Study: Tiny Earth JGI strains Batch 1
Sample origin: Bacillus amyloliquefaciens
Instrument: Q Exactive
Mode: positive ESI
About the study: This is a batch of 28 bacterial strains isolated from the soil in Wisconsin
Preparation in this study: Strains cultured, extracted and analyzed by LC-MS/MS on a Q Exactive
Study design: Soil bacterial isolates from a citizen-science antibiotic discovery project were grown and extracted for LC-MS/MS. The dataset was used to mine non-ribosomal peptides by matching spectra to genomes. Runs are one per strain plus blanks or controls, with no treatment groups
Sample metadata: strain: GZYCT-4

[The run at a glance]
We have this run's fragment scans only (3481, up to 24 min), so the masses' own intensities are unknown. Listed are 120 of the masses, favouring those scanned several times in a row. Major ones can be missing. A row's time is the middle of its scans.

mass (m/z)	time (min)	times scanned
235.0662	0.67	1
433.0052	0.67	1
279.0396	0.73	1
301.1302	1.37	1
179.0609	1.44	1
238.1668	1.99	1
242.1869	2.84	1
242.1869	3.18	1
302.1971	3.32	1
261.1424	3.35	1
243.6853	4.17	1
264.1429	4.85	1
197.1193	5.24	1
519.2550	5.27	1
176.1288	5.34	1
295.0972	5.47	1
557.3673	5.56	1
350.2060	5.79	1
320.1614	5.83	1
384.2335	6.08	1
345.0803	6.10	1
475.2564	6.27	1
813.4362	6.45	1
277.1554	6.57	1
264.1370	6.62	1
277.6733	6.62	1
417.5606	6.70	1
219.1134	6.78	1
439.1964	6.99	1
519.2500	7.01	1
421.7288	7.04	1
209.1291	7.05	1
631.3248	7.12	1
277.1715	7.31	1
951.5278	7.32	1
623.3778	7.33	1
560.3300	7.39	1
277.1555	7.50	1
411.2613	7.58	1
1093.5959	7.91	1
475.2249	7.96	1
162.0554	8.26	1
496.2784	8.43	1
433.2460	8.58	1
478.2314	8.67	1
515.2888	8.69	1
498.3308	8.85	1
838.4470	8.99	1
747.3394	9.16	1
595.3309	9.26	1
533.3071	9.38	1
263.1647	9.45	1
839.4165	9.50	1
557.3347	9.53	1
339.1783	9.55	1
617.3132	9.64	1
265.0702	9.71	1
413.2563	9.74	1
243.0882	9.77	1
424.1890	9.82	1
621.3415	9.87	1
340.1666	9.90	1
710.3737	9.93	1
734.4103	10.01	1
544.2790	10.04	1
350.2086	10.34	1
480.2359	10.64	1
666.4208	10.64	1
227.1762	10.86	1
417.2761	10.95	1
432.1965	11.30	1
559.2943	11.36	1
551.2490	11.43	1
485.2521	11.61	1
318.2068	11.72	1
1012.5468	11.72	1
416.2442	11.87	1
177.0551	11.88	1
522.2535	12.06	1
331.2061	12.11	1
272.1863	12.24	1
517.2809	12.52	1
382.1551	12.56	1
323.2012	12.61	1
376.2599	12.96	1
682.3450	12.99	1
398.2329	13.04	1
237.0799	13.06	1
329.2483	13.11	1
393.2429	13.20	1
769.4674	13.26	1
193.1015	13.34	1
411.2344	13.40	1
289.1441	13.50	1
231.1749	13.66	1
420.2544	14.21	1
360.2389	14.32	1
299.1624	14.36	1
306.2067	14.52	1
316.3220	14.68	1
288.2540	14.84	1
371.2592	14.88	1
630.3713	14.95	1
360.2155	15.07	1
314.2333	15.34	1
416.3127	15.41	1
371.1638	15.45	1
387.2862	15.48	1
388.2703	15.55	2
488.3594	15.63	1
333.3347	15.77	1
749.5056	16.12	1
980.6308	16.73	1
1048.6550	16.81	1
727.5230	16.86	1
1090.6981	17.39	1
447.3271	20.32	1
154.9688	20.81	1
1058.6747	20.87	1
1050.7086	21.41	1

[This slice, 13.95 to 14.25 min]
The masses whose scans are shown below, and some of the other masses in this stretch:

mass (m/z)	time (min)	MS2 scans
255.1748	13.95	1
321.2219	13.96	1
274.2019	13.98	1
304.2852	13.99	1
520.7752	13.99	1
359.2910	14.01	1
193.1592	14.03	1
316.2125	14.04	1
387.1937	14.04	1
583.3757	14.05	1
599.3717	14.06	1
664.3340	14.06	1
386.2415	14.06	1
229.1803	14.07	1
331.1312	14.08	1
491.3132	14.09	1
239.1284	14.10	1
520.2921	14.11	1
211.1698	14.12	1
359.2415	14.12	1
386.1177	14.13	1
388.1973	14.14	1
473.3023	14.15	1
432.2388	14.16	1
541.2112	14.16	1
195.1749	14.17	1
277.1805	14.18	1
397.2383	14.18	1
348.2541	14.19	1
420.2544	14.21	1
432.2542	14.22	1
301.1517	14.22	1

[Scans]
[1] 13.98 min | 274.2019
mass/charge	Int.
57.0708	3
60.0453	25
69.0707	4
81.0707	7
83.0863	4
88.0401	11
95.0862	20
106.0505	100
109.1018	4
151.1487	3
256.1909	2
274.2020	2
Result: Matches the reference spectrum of Ser-C11:0. Formula C14H27NO4, ion [M+H]+, structure C(O)C(NC(=O)CCCCCCCCCC)C(=O)O. Chain isomers are possible.
Assigned peaks:
57.0708 C4H9+
60.0453 C2H6NO+
69.0707 C5H9+
81.0707 C6H9+ loss of C8H19NO4
83.0863 C6H11+ loss of C8H17NO4
88.0401 C3H6NO2+ loss of C11H22O2
95.0862 C7H11+ loss of C7H17NO4
106.0505 C3H8NO3+ loss of C11H20O
109.1018 C8H13+ loss of C6H15NO4
151.1487 C11H19+ loss of C3H9NO4
256.1909 C14H26NO3+ loss of H2O
274.2020 precursor

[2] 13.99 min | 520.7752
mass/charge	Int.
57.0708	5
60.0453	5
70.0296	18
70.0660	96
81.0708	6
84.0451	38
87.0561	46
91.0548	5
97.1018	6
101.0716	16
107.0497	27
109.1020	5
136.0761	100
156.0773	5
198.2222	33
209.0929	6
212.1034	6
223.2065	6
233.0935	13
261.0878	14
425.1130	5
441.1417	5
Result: Low-mass fragments fit 156.0773 C6H10N3O2+, 136.0761 C8H10NO+, 109.1020 C8H13+, 107.0497 C7H7O+, 101.0716 C4H9N2O+, 97.1018 C7H13+, 91.0548 C7H7+, 87.0561 C3H7N2O+, 84.0451 C4H6NO+. Possible markers: 136.0761 (tyrosine immonium), 84.0451 (glutamate or glutamine fragment).

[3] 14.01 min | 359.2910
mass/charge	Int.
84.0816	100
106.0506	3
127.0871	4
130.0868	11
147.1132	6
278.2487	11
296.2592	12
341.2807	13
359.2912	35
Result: Likely formula C19H38N2O4 ([M+H]+, ion C19H39N2O4+).
Assigned peaks:
84.0816 C5H10N+
130.0868 C6H12NO2+
147.1132 C6H15N2O2+
278.2487 C18H32NO+
296.2592 C18H34NO2+ loss of CH5NO2
341.2807 C19H37N2O3+ loss of H2O
359.2912 precursor
Ranked candidates for C19H38N2O4 [M+H]+:
CCCCCCCCCCC(O)CC(=O)NC(CCCCN)C(=O)O (in silico) 0.12
not listed 0.88

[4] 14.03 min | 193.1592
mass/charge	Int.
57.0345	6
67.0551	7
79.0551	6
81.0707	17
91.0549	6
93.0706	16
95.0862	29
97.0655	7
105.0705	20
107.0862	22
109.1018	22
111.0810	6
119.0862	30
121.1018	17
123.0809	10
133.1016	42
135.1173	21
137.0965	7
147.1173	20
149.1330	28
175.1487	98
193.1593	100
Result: Level 3: related to the [M+H-2H2O]+ ion of 12-Hydroxy lauric acid, O=C(O)CCCCCCCCCCCO, with +C (+12.0000 Da). That gives C13H21O+.
Assigned peaks:
57.0345 C3H5O+ loss of C10H16
67.0551 C5H7+ loss of C8H14O
79.0551 C6H7+ loss of C7H14O
81.0707 C6H9+ loss of C7H12O
91.0549 C7H7+ loss of C6H14O
93.0706 C7H9+ loss of C6H12O
95.0862 C7H11+ loss of C6H10O
97.0655 C6H9O+ loss of C7H12
105.0705 C8H9+ loss of C5H12O
107.0862 C8H11+ loss of C5H10O
109.1018 C8H13+ loss of C5H8O
111.0810 C7H11O+ loss of C6H10
119.0862 C9H11+ loss of C4H10O
121.1018 C9H13+ loss of C4H8O
123.0809 C8H11O+ loss of C5H10
133.1016 C10H13+ loss of C3H8O
135.1173 C10H15+ loss of C3H6O
137.0965 C9H13O+ loss of C4H8
147.1173 C11H15+ loss of C2H6O
149.1330 C11H17+ loss of C2H4O
175.1487 C13H19+ loss of H2O
193.1593 precursor

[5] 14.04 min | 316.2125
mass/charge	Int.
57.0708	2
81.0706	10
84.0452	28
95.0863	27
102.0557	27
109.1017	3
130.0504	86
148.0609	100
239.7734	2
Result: [M+H]+, C16H29NO5, CCCCCCCCCCC(=O)NC(CCC(=O)O)C(=O)O, Glu-C11:0 [level 2] The spectrum does not place double bonds or branches.
Assigned peaks:
57.0708 C4H9+
81.0706 C6H9+
84.0452 C4H6NO+
95.0863 C7H11+
102.0557 C4H8NO2+
109.1017 C8H13+
130.0504 C5H8NO3+ loss of C11H22O2
148.0609 C5H10NO4+ loss of C11H20O

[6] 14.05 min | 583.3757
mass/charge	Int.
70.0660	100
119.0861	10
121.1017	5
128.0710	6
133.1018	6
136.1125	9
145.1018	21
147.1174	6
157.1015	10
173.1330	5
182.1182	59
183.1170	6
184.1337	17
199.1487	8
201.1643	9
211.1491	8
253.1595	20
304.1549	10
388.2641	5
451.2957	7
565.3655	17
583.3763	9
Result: Likely formula C34H50N2O6 ([M+H]+, ion C34H51N2O6+).
Assigned peaks:
70.0660 C4H8N+
119.0861 C9H11+
121.1017 C9H13+
128.0710 C6H10NO2+
133.1018 C10H13+
136.1125 C9H14N+
145.1018 C11H13+
147.1174 C11H15+
157.1015 C12H13+
173.1330 C13H17+
182.1182 C10H16NO2+
183.1170 C14H15+
184.1337 C10H18NO2+
199.1487 C15H19+
201.1643 C15H21+
211.1491 C16H19+
253.1595 C18H21O+
304.1549 C17H22NO4+
388.2641 C27H34NO+ loss of C7H17NO5
565.3655 C34H49N2O5+ loss of H2O
583.3763 precursor

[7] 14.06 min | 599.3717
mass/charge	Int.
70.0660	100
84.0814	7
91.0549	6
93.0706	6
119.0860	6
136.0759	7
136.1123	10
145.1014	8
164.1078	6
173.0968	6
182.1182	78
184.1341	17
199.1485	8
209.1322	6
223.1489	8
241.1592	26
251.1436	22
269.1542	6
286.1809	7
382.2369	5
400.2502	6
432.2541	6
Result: Tentative composition C34H51N2O7+.
Assigned peaks:
70.0660 C4H8N+
84.0814 C5H10N+
91.0549 C7H7+
93.0706 C7H9+
119.0860 C9H11+
136.0759 C8H10NO+
136.1123 C9H14N+
145.1014 C11H13+
164.1078 C10H14NO+
173.0968 C12H13O+
182.1182 C10H16NO2+
184.1341 C10H18NO2+
199.1485 C15H19+
223.1489 C17H19+
241.1592 C17H21O+
251.1436 C18H19O+
269.1542 C18H21O2+
286.1809 C18H24NO2+
400.2502 C24H34NO4+ loss of C10H17NO3

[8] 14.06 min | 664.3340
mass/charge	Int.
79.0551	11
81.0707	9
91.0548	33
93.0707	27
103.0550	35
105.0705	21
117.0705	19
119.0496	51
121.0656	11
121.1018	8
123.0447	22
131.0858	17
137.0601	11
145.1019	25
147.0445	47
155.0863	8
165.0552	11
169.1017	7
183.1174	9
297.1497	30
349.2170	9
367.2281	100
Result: Tentative composition C34H50NO12+.
Assigned peaks:
79.0551 C6H7+
81.0707 C6H9+
91.0548 C7H7+
93.0707 C7H9+
103.0550 C8H7+
105.0705 C8H9+
117.0705 C9H9+
119.0496 C8H7O+
121.0656 C8H9O+
121.1018 C9H13+
123.0447 C7H7O2+
131.0858 C10H11+
137.0601 C8H9O2+
145.1019 C11H13+
147.0445 C9H7O2+
155.0863 C12H11+
165.0552 C9H9O3+
169.1017 C13H13+
183.1174 C14H15+
297.1497 C19H21O3+
349.2170 C24H29O2+
367.2281 C24H31O3+

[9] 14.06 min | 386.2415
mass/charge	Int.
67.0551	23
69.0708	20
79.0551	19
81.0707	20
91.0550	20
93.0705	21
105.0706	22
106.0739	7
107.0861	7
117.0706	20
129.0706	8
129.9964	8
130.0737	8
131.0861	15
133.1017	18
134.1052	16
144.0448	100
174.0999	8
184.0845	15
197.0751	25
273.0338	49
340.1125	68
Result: Composition C24H33O4+; not identified further. The selected precursor is its M+1 isotope peak.

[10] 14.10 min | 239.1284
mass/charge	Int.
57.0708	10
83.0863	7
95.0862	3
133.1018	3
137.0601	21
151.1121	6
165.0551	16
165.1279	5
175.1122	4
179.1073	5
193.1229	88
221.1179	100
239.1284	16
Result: Likely formula C13H18O4 ([M+H]+, ion C13H19O4+).
Assigned peaks:
57.0708 C4H9+ loss of C9H10O4
83.0863 C6H11+ loss of C7H8O4
137.0601 C8H9O2+ loss of C5H10O2
151.1121 C10H15O+ loss of C3H4O3
165.0551 C9H9O3+ loss of C4H10O
165.1279 C11H17O+ loss of C2H2O3
179.1073 C11H15O2+ loss of C2H4O2
193.1229 C12H17O2+ loss of CH2O2
221.1179 C13H17O3+ loss of H2O
239.1284 precursor

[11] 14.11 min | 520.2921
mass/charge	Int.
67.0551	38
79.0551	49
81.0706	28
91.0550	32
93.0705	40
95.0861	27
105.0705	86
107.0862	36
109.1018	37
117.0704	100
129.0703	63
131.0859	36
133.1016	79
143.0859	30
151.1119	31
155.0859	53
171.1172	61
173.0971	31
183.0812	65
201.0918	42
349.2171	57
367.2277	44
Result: Likely formula C28H38O8 ([M+NH4]+, ion C28H42NO8+).
Assigned peaks:
67.0551 C5H7+
79.0551 C6H7+
81.0706 C6H9+
91.0550 C7H7+
93.0705 C7H9+
95.0861 C7H11+
105.0705 C8H9+
107.0862 C8H11+
109.1018 C8H13+
117.0704 C9H9+
129.0703 C10H9+
131.0859 C10H11+
133.1016 C10H13+
143.0859 C11H11+
151.1119 C10H15O+
155.0859 C12H11+
171.1172 C13H15+
173.0971 C12H13O+
183.0812 C13H11O+
201.0918 C13H13O2+
367.2277 C24H31O3+ loss of C4H11NO5
Ranked candidates for C28H38O8 [M+NH4]+:
7-O-succinyl macrolactin A, CC1CCCC=CC=CC(O)CC(O)CC=CC=CC(OC(=O)CCC(=O)O)CC=CC=CC(=O)O1 0.41
not listed 0.59

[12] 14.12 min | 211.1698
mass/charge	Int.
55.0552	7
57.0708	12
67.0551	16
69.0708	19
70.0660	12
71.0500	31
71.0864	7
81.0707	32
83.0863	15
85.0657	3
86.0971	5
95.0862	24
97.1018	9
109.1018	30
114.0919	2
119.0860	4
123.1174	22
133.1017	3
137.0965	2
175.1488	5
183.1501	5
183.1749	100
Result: Precursor loses CO to 183.1749. Low-mass fragments fit 123.1174 C9H15+, 109.1018 C8H13+, 97.1018 C7H13+, 95.0862 C7H11+, 83.0863 C6H11+, 81.0707 C6H9+.

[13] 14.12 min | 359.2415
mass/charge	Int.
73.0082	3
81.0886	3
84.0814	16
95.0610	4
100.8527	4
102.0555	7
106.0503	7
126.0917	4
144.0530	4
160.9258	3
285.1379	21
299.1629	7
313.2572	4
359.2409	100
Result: Low-mass fragments fit 126.0917 C7H12NO+, 106.0503 C3H8NO3+, 102.0555 C4H8NO2+, 95.0610 C5H7N2+, 84.0814 C5H10N+. Possible markers: 84.0814 (lysine or pipecolate immonium).

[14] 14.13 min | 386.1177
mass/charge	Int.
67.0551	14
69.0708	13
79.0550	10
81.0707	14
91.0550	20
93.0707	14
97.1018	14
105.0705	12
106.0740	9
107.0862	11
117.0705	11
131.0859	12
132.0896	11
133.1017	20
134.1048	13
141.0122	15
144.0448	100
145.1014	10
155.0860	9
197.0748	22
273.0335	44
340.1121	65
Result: Likely formula C19H19N3O4S ([M+H]+, ion C19H20N3O4S+).
Assigned peaks:
67.0551 C5H7+
69.0708 C5H9+
79.0550 C6H7+
81.0707 C6H9+
91.0550 C7H7+
93.0707 C7H9+
97.1018 C7H13+
105.0705 C8H9+
107.0862 C8H11+
117.0705 C9H9+
131.0859 C10H11+
133.1017 C10H13+
141.0122 C5H5N2OS+
144.0448 C9H6NO+
145.1014 C11H13+
155.0860 C12H11+
197.0748 C9H13N2OS+ loss of C10H7NO3
273.0335 C13H9N2O3S+ loss of C6H11NO
340.1121 C18H18N3O2S+ loss of CH2O2
Ranked candidates for C19H19N3O4S [M+H]+:
CC(C)CC(NC(=O)c1csc(C(=O)c2c[nH]c3ccccc23)n1)C(=O)O (in silico) 0.08
CCC(C)C(NC(=O)c1csc(C(=O)c2c[nH]c3ccccc23)n1)C(=O)O (in silico) 0.04
not listed 0.88

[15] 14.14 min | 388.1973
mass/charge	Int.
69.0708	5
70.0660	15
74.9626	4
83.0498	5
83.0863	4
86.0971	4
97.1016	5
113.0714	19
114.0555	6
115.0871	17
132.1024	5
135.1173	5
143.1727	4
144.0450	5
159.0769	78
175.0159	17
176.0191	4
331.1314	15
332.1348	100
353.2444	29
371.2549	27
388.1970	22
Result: Precursor loses C4H8 to 332.1348. Low-mass fragments fit 159.0769 C6H11N2O3+, 115.0871 C5H11N2O+, 114.0555 C5H8NO2+, 113.0714 C5H9N2O+.

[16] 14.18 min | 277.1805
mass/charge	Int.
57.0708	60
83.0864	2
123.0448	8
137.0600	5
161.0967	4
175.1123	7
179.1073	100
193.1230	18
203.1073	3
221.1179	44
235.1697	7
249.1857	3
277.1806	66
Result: Composition C17H25O3+; not identified further.
Assigned peaks:
57.0708 C4H9+
123.0448 C7H7O2+ loss of C10H18O
137.0600 C8H9O2+ loss of C9H16O
161.0967 C11H13O+ loss of C6H12O2
175.1123 C12H15O+ loss of C5H10O2
179.1073 C11H15O2+ loss of C6H10O
193.1230 C12H17O2+ loss of C5H8O
221.1179 C13H17O3+ loss of C4H8
235.1697 C15H23O2+ loss of C2H2O
277.1806 precursor

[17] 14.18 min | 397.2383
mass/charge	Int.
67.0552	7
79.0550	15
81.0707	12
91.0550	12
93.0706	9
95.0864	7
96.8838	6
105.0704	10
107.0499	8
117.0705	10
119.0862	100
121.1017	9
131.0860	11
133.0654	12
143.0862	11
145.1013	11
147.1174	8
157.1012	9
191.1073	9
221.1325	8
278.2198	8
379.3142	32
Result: Composition C25H33O4+; not identified further.
Assigned peaks:
67.0552 C5H7+
79.0550 C6H7+
81.0707 C6H9+
91.0550 C7H7+
93.0706 C7H9+
95.0864 C7H11+
105.0704 C8H9+
107.0499 C7H7O+
117.0705 C9H9+
119.0862 C9H11+
121.1017 C9H13+
131.0860 C10H11+
133.0654 C9H9O+
143.0862 C11H11+
145.1013 C11H13+
147.1174 C11H15+
157.1012 C12H13+
191.1073 C12H15O2+
221.1325 C17H17+ loss of C8H16O4

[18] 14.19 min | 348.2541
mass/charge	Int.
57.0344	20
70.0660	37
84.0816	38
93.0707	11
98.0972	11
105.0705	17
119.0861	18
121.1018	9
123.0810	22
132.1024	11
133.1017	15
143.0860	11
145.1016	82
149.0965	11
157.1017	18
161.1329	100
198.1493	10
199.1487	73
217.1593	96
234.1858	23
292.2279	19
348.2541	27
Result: Composition C21H34NO3+; not identified further.
Assigned peaks:
57.0344 C3H5O+
70.0660 C4H8N+
84.0816 C5H10N+
93.0707 C7H9+
98.0972 C6H12N+
105.0705 C8H9+
119.0861 C9H11+
121.1018 C9H13+
123.0810 C8H11O+
132.1024 C6H14NO2+
133.1017 C10H13+
143.0860 C11H11+
145.1016 C11H13+
149.0965 C10H13O+ loss of C11H21NO2
157.1017 C12H13+ loss of C9H21NO3
161.1329 C12H17+ loss of C9H17NO3
198.1493 C11H20NO2+ loss of C10H14O
199.1487 C15H19+ loss of C6H15NO3
217.1593 C15H21O+ loss of C6H13NO2
234.1858 C15H24NO+ loss of C6H10O2
292.2279 C18H30NO2+ loss of C3H4O
348.2541 precursor

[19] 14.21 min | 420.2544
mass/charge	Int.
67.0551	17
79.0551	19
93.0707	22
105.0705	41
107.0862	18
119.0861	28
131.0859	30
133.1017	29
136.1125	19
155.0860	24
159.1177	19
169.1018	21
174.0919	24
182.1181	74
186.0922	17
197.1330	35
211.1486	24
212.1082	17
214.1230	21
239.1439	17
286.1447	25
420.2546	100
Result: Composition C27H34NO3+; not identified further.
Assigned peaks:
67.0551 C5H7+
79.0551 C6H7+
93.0707 C7H9+
105.0705 C8H9+
107.0862 C8H11+
119.0861 C9H11+
131.0859 C10H11+
133.1017 C10H13+
136.1125 C9H14N+
155.0860 C12H11+
159.1177 C12H15+
169.1018 C13H13+
174.0919 C11H12NO+
182.1181 C10H16NO2+
186.0922 C12H12NO+
197.1330 C15H17+
211.1486 C16H19+
212.1082 C14H14NO+
214.1230 C14H16NO+
239.1439 C17H19O+ loss of C10H15NO2
286.1447 C17H20NO3+ loss of C10H14
420.2546 precursor

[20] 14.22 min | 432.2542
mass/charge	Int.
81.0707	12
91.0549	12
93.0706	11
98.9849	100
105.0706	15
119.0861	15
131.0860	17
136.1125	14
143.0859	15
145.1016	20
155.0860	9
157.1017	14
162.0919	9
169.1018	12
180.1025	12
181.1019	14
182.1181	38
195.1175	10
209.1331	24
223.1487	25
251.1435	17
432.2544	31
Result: Low-mass fragments fit 169.1018 C13H13+, 157.1017 C12H13+, 155.0860 C12H11+, 145.1016 C11H13+, 143.0859 C11H11+, 136.1125 C9H14N+, 131.0860 C10H11+, 119.0861 C9H11+, 105.0706 C8H9+, 93.0706 C7H9+, 91.0549 C7H7+.

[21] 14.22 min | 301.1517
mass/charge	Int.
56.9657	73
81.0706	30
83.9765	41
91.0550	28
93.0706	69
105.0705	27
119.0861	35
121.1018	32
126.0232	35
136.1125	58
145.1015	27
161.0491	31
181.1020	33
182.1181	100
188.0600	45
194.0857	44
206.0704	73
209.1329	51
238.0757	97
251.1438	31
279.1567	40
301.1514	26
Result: Low-mass fragments fit 145.1015 C11H13+, 136.1125 C9H14N+, 121.1018 C9H13+, 119.0861 C9H11+, 105.0705 C8H9+, 93.0706 C7H9+, 91.0550 C7H7+, 81.0706 C6H9+. Possible markers: 91.0550 (benzyl or tropylium).

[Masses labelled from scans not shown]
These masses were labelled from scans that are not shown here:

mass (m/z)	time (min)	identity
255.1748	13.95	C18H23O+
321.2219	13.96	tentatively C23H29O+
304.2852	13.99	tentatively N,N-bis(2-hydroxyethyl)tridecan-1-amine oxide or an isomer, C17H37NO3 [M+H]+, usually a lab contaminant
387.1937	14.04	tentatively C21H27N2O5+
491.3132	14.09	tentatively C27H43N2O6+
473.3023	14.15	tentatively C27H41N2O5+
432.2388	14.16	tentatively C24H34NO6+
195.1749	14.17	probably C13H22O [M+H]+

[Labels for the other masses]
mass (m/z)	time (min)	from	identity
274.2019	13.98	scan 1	putatively Ser-C11:0 or an isomer, C14H27NO4 [M+H]+
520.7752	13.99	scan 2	unassigned
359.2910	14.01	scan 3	probably C19H38N2O4 [M+H]+
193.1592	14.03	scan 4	C13H21O+
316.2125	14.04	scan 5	putatively Glu-C11:0 or an isomer, C16H29NO5 [M+H]+
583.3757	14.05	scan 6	probably C34H50N2O6 [M+H]+
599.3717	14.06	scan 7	tentatively C34H51N2O7+
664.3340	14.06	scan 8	tentatively C34H50NO12+
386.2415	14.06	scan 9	perhaps an isotope peak of C24H33O4+
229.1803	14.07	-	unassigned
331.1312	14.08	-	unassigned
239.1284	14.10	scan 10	probably C13H18O4 [M+H]+
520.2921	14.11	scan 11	probably C28H38O8 [M+NH4]+
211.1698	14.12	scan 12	unassigned
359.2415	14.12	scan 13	unassigned
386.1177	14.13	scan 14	probably C19H19N3O4S [M+H]+
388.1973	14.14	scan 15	unassigned
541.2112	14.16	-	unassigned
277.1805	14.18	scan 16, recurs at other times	C17H25O3+ (perhaps background, or a peak's tail)
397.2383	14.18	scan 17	C25H33O4+
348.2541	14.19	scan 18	C21H34NO3+
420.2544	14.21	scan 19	C27H34NO3+
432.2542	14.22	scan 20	unassigned
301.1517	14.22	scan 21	unassigned